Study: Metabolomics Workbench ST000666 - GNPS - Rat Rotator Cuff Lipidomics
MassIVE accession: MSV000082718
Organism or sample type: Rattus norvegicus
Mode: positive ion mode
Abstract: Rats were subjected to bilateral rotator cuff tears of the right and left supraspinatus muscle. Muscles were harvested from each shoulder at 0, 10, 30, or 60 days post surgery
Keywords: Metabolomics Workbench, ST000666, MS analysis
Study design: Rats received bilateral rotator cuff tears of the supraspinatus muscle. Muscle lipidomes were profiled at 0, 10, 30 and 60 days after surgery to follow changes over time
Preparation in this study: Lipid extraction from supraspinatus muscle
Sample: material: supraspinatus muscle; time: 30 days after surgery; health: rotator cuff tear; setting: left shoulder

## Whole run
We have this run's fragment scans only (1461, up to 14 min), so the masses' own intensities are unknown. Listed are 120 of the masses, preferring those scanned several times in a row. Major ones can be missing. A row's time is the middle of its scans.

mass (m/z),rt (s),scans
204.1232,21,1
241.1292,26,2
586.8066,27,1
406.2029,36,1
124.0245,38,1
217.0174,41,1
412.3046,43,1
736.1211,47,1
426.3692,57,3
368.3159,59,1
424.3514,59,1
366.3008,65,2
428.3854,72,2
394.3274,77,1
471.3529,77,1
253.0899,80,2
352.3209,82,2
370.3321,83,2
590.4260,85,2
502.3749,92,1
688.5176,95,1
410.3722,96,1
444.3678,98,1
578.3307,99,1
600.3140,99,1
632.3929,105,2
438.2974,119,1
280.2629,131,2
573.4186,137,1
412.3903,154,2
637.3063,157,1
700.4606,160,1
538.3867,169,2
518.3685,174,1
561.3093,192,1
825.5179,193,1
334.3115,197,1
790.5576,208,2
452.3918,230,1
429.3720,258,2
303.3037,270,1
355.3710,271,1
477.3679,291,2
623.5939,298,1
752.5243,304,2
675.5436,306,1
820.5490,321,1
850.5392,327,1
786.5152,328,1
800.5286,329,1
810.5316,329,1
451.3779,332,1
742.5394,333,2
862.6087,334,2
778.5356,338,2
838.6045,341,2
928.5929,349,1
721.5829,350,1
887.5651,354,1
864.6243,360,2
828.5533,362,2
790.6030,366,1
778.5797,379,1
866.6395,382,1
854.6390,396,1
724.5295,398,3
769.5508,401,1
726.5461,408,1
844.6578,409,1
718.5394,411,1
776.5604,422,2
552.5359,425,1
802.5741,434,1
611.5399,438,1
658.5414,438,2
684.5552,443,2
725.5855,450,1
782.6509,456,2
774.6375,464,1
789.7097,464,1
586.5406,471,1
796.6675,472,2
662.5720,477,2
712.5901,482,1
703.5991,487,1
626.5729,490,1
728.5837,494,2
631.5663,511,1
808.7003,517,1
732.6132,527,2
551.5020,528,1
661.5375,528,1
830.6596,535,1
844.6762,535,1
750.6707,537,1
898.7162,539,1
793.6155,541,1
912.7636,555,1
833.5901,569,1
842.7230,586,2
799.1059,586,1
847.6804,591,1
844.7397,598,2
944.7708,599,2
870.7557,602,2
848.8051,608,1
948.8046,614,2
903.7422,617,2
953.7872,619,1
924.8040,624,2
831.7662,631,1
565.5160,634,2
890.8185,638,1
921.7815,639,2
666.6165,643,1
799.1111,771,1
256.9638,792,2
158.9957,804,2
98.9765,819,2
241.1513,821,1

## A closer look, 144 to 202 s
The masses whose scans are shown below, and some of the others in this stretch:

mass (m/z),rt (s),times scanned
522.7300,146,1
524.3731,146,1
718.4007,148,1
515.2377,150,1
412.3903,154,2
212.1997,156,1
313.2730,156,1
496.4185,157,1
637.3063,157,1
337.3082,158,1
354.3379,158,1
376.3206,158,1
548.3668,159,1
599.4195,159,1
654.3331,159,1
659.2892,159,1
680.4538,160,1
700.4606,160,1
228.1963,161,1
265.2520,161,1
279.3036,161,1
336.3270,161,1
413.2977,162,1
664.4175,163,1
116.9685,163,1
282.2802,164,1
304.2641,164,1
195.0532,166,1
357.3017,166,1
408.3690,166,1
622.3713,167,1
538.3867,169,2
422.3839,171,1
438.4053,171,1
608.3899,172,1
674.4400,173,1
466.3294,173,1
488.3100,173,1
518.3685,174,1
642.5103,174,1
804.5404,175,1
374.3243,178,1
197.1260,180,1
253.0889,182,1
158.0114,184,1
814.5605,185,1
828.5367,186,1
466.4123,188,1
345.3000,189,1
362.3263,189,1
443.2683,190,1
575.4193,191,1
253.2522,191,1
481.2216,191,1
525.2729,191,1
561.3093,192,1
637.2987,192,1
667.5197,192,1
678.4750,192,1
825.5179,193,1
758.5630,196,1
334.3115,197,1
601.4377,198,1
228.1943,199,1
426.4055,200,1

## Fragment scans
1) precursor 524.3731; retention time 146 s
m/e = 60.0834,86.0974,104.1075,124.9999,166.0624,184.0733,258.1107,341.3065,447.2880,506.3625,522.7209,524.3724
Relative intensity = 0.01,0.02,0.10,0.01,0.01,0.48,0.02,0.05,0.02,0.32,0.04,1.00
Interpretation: lysophosphatidylcholine; LPC 18:0; C26H54NO7P; [M+H]+. The spectrum gives chain length, not branching or attachment site.
Peak assignments:
- m/z 524.3724 C26H55NO7P+ (precursor)
- m/z 506.3625 C26H53NO6P+ (loss of H2O)
- m/z 447.2880 C23H44O6P+
- m/z 341.3065 C21H41O3+
- m/z 258.1107 C8H21NO6P+
- m/z 184.0733 C5H15NO4P+
- m/z 104.1075 C5H14NO+
- m/z 86.0974 C5H12N+

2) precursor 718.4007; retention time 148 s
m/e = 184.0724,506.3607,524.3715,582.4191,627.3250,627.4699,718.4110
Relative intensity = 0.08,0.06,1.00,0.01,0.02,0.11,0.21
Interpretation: Tentative formulas, best first: C35H60NO14+ 0.41.

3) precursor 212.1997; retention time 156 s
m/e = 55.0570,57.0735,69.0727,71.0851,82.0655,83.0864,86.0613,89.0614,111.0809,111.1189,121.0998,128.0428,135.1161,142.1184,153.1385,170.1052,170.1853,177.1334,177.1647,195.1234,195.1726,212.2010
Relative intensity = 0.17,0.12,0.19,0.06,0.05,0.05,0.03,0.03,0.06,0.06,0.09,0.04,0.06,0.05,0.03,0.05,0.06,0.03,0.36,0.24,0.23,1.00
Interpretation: Mass differences fit NH3 to 195.1726. Low-mass fragments fit 153.1385 C9H17N2+, 111.0809 C7H11O+, 82.0655 C5H8N+, 71.0851 C5H11+.

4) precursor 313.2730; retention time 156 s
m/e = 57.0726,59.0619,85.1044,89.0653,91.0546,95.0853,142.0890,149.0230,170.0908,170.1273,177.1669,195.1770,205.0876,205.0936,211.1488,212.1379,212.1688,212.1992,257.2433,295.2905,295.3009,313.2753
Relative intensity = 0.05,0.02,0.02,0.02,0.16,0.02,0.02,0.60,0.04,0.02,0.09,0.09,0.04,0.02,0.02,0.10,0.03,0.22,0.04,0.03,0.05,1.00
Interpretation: Best ion formula, uncertain: C19H37O3+. This scan alone may not settle the call.

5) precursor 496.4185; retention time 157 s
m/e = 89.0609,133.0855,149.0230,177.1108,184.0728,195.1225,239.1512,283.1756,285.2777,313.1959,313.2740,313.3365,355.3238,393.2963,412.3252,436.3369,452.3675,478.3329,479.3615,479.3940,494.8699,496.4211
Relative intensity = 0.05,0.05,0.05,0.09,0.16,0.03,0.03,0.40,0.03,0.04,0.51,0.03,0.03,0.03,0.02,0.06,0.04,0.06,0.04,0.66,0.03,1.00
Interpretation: C26H58NO7+; most likely C26H54O7 as [M+NH4]+. No structure assigned. This scan alone may not settle the call. Estimated probability 0.77.
Peak assignments:
- m/z 496.4211 C26H58NO7+ (precursor)
- m/z 479.3940 C26H55O7+ (loss of NH3)
- m/z 283.1756 C12H27O7+
- m/z 195.1225 C8H19O5+

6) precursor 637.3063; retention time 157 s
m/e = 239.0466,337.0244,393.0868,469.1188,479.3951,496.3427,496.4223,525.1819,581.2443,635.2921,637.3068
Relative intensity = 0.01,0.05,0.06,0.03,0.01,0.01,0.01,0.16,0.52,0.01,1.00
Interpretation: Best ion formula, uncertain: C33H51O8P2+. This ion alone may not settle the call. Estimated probability 0.76.
Peak assignments:
- m/z 637.3068 C33H51O8P2+ (precursor)
- m/z 581.2443 C29H43O8P2+ (loss of C4H8)
- m/z 525.1819 C25H35O8P2+
- m/z 469.1188 C21H27O8P2+
- m/z 393.0868 C15H23O8P2+
- m/z 337.0244 C11H15O8P2+

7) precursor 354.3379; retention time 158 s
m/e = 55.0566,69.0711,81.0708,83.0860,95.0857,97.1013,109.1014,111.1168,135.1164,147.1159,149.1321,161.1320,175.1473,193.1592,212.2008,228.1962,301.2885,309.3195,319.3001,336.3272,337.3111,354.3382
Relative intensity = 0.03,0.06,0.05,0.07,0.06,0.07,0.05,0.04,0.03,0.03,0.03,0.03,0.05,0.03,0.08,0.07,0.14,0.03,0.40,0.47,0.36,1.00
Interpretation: Composition C22H44NO2+; not identified further. Estimated probability 1.00.
Peak assignments:
- m/z 354.3382 C22H44NO2+ (precursor)
- m/z 337.3111 C22H41O2+ (loss of NH3)
- m/z 336.3272 C22H42NO+ (loss of H2O)
- m/z 319.3001 C22H39O+ (loss of H2O + NH3)
- m/z 301.2885 C22H37+ (loss of 2 H2O + NH3)
- m/z 228.1962 C13H26NO2+
- m/z 212.2008 C13H26NO+
- m/z 193.1592 C13H21O+
- m/z 161.1320 C12H17+
- m/z 149.1321 C11H17+
- m/z 135.1164 C10H15+
- m/z 111.1168 C8H15+
- m/z 109.1014 C8H13+
- m/z 97.1013 C7H13+
- m/z 95.0857 C7H11+
- m/z 83.0860 C6H11+
- m/z 81.0708 C6H9+

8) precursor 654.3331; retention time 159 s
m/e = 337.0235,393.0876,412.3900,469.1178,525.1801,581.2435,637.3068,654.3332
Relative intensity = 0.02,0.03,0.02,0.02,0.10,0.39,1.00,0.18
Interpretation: [M+NH4]+ of C33H50O8P2; best candidate, uncertain: CC(C)(C)c1ccc(OP2(=O)OCC3(CO2)COP(=O)(Oc2ccc(C(C)(C)C)cc2C(C)(C)C)OC3)c(C(C)(C)C)c1. Estimated probability 0.63.
Possible structures for C33H50O8P2 [M+NH4]+ (probability):
- CC(C)(C)c1ccc(OP2(=O)OCC3(CO2)COP(=O)(Oc2ccc(C(C)(C)C)cc2C(C)(C)C)OC3)c(C(C)(C)C)c1 63%
- other 37%
Peak assignments:
- m/z 654.3332 C33H54NO8P2+ (precursor)
- m/z 637.3068 C33H51O8P2+ (loss of NH3)
- m/z 581.2435 C29H43O8P2+ (loss of C4H11N)
- m/z 525.1801 C25H35O8P2+

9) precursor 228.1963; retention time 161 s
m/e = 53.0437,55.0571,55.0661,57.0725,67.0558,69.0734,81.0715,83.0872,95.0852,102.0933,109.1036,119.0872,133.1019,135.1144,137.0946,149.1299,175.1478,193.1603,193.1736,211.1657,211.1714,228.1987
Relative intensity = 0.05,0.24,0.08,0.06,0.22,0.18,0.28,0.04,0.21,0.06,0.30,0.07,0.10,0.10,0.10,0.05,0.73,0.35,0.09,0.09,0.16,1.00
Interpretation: Mass differences fit H2O + NH3 to 193.1603. Low-mass fragments fit 95.0852 C7H11+.

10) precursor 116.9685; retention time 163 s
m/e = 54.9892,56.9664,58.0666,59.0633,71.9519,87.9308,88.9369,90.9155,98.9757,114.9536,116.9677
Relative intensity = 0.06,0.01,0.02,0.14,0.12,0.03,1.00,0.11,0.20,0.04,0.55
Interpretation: Likely inorganic or metal-containing ion. Estimated probability 0.80.

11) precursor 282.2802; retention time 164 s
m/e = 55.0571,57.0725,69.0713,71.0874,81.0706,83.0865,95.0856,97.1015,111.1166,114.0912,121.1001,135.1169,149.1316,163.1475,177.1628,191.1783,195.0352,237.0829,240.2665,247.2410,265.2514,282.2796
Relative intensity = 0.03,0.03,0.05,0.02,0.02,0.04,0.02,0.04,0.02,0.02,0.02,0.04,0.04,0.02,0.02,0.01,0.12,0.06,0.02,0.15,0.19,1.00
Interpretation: Composition C18H36NO+; not identified further. Estimated probability 0.99.
Peak assignments:
- m/z 282.2796 C18H36NO+ (precursor)
- m/z 265.2514 C18H33O+ (loss of NH3)
- m/z 247.2410 C18H31+ (loss of H2O + NH3)
- m/z 135.1169 C10H15+
- m/z 114.0912 C6H12NO+
- m/z 111.1166 C8H15+
- m/z 97.1015 C7H13+
- m/z 95.0856 C7H11+
- m/z 83.0865 C6H11+
- m/z 81.0706 C6H9+

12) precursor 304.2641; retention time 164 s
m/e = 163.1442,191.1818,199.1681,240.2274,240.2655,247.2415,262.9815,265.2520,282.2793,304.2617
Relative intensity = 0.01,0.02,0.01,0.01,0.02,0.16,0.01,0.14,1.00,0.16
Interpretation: Best ion formula, uncertain: C20H34NO+. Much of the strong signal is not assigned to this ion.

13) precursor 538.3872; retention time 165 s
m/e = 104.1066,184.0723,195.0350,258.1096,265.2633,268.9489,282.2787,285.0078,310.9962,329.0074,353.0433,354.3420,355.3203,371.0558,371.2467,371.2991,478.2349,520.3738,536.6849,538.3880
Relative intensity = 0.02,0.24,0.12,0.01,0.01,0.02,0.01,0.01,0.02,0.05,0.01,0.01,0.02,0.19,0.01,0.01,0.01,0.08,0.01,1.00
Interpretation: lysophosphatidylcholine; LPC 19:0; C27H56NO7P; [M+H]+. The spectrum gives chain length, not branching or attachment site.
Peak assignments:
- m/z 538.3880 C27H57NO7P+ (precursor)
- m/z 355.3203 C22H43O3+
- m/z 104.1066 C5H14NO+

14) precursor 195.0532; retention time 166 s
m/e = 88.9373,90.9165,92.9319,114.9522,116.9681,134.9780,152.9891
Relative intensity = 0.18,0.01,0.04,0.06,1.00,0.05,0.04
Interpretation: Likely inorganic or metal-containing ion. Estimated probability 0.80.

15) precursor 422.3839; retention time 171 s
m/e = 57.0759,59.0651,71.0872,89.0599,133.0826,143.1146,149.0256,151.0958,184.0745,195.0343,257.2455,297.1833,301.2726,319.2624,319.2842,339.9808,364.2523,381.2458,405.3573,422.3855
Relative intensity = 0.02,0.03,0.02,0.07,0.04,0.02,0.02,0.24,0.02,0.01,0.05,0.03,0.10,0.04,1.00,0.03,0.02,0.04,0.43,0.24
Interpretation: C23H52NO5+; most likely C23H48O5 as [M+NH4]+. No structure assigned. Estimated probability 0.96. Likely class: Organooxygen compounds.
Peak assignments:
- m/z 422.3855 C23H52NO5+ (precursor)
- m/z 405.3573 C23H49O5+ (loss of NH3)
- m/z 319.2842 C18H39O4+
- m/z 151.0958 C6H15O4+

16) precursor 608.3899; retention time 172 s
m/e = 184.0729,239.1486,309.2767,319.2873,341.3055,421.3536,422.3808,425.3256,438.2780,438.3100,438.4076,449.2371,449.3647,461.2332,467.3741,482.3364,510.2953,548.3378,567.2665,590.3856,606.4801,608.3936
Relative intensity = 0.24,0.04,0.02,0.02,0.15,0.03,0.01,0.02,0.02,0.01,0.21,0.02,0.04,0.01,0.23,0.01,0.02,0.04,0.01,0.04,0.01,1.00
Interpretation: Composition C30H59NO9P+; not identified further. Estimated probability 0.91. Likely class: Glycerophospholipids.
Peak assignments:
- m/z 608.3936 C30H59NO9P+ (precursor)
- m/z 548.3378 C27H51NO8P+ (loss of C3H8O)
- m/z 467.3741 C28H51O5+
- m/z 449.3647 C28H49O4+
- m/z 425.3256 C25H45O5+
- m/z 421.3536 C23H49O6+
- m/z 341.3055 C21H41O3+
- m/z 239.1486 C10H23O6+
- m/z 184.0729 C5H15NO4P+

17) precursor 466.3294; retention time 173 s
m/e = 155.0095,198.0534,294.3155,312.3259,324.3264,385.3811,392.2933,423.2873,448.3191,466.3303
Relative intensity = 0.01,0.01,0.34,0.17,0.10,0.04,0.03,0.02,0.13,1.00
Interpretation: C23H49NO6P+; most likely C23H48NO6P as [M+H]+. No structure assigned. Estimated probability 0.97. Likely class: Glycerophospholipids.
Peak assignments:
- m/z 466.3303 C23H49NO6P+ (precursor)
- m/z 448.3191 C23H47NO5P+ (loss of H2O)
- m/z 423.2873 C21H44O6P+ (loss of C2H5N)
- m/z 392.2933 C20H43NO4P+ (loss of C3H6O2)
- m/z 324.3264 C21H42NO+
- m/z 312.3259 C20H42NO+
- m/z 294.3155 C20H40N+

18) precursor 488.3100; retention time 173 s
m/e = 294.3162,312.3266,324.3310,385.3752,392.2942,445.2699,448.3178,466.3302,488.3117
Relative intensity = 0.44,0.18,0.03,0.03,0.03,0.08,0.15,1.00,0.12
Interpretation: Elutes with scan 17, and together they fit one molecule, C23H48NO6P, as [M+H]+ there and [M+Na]+ here. So this ion is probably C23H48NNaO6P+.

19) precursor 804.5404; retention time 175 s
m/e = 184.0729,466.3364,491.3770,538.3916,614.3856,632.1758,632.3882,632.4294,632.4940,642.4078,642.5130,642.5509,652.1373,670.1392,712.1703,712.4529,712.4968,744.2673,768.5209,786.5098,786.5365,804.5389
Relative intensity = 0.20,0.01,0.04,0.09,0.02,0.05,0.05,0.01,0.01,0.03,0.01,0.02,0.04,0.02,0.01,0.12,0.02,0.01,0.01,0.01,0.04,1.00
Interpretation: Best ion formula, uncertain: C42H79NO11P+.

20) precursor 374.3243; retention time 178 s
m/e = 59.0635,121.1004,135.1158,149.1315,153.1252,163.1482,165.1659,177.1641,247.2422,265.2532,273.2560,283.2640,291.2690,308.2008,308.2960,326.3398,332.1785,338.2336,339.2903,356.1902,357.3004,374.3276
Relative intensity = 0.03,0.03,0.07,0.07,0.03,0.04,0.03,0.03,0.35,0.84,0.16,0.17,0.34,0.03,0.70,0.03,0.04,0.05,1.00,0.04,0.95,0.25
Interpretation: Composition C21H44NO4+; not identified further. Estimated probability 1.00. Likely class: Glycerolipids.
Peak assignments:
- m/z 374.3276 C21H44NO4+ (precursor)
- m/z 357.3004 C21H41O4+ (loss of NH3)
- m/z 339.2903 C21H39O3+ (loss of H2O + NH3)
- m/z 308.2960 C20H38NO+
- m/z 291.2690 C20H35O+
- m/z 283.2640 C18H35O2+ (loss of C3H9NO2)
- m/z 265.2532 C18H33O+
- m/z 247.2422 C18H31+
- m/z 163.1482 C12H19+

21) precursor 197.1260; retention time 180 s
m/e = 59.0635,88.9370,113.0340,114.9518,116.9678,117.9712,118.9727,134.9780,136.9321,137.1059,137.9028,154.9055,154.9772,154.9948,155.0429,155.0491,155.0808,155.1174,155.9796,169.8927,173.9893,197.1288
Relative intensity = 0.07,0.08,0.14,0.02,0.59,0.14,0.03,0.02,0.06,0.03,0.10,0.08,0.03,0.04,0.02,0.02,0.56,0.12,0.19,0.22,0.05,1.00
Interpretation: Best ion formula, uncertain: C10H17N2O2+.

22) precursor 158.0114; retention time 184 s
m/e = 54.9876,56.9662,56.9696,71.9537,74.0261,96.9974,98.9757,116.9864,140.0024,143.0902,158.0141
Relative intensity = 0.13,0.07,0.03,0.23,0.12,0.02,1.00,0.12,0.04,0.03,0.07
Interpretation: Likely inorganic or metal-containing ion. Estimated probability 0.80.

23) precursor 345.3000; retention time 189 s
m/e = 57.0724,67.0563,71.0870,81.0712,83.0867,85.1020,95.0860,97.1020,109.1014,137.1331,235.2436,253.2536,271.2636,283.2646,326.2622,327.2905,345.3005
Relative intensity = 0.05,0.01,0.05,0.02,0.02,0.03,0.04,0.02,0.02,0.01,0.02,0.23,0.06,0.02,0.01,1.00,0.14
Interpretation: Composition C20H41O4+; not identified further. Estimated probability 1.00. Likely class: Glycerolipids.
Peak assignments:
- m/z 345.3005 C20H41O4+ (precursor)
- m/z 327.2905 C20H39O3+ (loss of H2O)
- m/z 271.2636 C17H35O2+ (loss of C3H6O2)
- m/z 253.2536 C17H33O+ (loss of C3H8O3)

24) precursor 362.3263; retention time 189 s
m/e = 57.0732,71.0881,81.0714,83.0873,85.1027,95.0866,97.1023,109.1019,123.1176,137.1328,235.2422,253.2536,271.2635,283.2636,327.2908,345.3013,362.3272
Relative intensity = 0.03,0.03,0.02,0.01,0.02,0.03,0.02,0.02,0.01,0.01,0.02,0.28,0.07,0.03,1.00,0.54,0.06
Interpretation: Probably MG 17:0, C20H40O4, as [M+NH4]+. Estimated probability 0.83.
Peak assignments:
- m/z 362.3272 C20H44NO4+ (precursor)
- m/z 345.3013 C20H41O4+ (loss of NH3)
- m/z 327.2908 C20H39O3+ (loss of H2O + NH3)
- m/z 271.2635 C17H35O2+ (loss of C3H9NO2)
- m/z 253.2536 C17H33O+

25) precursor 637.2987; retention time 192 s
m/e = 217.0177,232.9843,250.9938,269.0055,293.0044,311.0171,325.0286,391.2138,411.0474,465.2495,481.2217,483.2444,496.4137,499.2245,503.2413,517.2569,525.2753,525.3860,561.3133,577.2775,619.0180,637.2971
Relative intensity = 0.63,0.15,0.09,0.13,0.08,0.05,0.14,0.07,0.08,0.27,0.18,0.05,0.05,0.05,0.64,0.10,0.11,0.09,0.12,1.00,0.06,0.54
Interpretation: Composition C34H46NaO10+; not identified further. Estimated probability 0.95.
Peak assignments:
- m/z 637.2971 C34H46NaO10+ (precursor)
- m/z 577.2775 C32H42NaO8+ (loss of C2H4O2)
- m/z 465.2495 C25H37O8+
- m/z 391.2138 C22H31O6+
- m/z 311.0171 C14H8NaO7+

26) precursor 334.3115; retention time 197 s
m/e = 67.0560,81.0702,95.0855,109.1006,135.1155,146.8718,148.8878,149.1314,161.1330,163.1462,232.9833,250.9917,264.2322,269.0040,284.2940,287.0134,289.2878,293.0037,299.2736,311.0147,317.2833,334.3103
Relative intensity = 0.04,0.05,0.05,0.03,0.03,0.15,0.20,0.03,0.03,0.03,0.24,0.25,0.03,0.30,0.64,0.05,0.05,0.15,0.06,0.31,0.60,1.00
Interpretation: Composition C22H40NO+; not identified further.

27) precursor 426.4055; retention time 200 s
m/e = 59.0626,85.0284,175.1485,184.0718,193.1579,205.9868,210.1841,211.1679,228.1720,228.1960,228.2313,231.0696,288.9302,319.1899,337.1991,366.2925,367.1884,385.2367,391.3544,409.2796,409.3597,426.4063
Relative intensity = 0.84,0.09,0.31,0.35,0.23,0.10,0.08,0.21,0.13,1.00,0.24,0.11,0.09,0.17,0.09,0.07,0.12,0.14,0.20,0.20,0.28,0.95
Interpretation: Low-mass fragments fit 85.0284 C4H5O2+.

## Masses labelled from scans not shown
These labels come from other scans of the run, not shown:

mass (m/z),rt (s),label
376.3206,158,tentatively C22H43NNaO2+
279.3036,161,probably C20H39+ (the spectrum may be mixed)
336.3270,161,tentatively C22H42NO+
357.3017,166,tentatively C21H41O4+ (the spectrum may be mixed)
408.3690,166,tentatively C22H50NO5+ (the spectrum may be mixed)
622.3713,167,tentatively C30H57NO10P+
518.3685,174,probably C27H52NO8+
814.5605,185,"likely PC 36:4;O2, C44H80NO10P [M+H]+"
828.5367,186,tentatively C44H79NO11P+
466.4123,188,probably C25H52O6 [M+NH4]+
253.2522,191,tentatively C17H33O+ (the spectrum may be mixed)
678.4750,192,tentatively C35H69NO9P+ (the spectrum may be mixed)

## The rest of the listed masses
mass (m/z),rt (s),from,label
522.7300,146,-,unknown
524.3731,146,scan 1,"LPC 18:0, C26H54NO7P [M+H]+"
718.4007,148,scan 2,unknown
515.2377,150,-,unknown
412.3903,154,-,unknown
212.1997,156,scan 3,unknown
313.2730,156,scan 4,tentatively C19H37O3+
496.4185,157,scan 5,probably C26H54O7 [M+NH4]+
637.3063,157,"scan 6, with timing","probably [M+H]+ of the molecule that gives 654.3331 (C33H50O8P2), usually a lab contaminant"
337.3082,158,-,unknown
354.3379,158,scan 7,C22H44NO2+
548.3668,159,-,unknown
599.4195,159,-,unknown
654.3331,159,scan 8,"tentatively CC(C)(C)c1ccc(OP2(=O)OCC3(CO2)COP(=O)(Oc2ccc(C(C)(C)C)cc2C(C)(C)C)OC3)c(C(C)(C)C)c1, C33H50O8P2 [M+NH4]+, usually a lab contaminant"
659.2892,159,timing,"probably [M+Na]+ of the molecule that gives 654.3331 (C33H50O8P2), usually a lab contaminant"
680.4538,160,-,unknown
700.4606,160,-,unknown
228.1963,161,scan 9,unknown
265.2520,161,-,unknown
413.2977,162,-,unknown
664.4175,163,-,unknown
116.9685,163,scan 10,probably an inorganic or metal-containing ion
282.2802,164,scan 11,C18H36NO+
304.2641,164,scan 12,tentatively C20H34NO+ (the spectrum may be mixed)
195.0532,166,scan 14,probably an inorganic or metal-containing ion
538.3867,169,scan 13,"LPC 19:0, C27H56NO7P [M+H]+"
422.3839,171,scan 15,probably C23H48O5 [M+NH4]+
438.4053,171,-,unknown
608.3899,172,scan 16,C30H59NO9P+
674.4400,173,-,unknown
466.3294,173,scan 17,probably C23H48NO6P [M+H]+
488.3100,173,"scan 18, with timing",probably [M+Na]+ of the molecule that gives 466.3294 (C23H48NO6P)
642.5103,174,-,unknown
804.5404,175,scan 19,tentatively C42H79NO11P+
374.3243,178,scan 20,C21H44NO4+
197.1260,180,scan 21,tentatively C10H17N2O2+
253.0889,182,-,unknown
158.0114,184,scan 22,probably an inorganic or metal-containing ion
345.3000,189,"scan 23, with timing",probably [M+H]+ of the molecule that gives 362.3263 (likely MG 17:0)
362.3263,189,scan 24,"likely MG 17:0, C20H40O4 [M+NH4]+"
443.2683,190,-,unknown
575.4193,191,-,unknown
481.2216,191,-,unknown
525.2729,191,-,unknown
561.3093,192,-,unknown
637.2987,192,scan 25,C34H46NaO10+
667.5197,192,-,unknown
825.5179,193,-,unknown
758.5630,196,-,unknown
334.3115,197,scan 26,probably C22H40NO+
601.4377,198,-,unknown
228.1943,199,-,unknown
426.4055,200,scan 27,unknown

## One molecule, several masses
- At 159 s, 3 masses probably come from one molecule, tentatively CC(C)(C)c1ccc(OP2(=O)OCC3(CO2)COP(=O)(Oc2ccc(C(C)(C)C)cc2C(C)(C)C)OC3)c(C(C)(C)C)c1 (C33H50O8P2), usually a lab contaminant: 654.3331 [M+NH4]+, 637.3063 [M+H]+ and 659.2892 [M+Na]+.
- At 173 s, 2 masses probably come from one molecule, C23H48NO6P: 466.3294 [M+H]+ and 488.3100 [M+Na]+.
- At 189 s, 2 masses probably come from one molecule, likely MG 17:0 (C20H40O4): 362.3263 [M+NH4]+ and 345.3000 [M+H]+.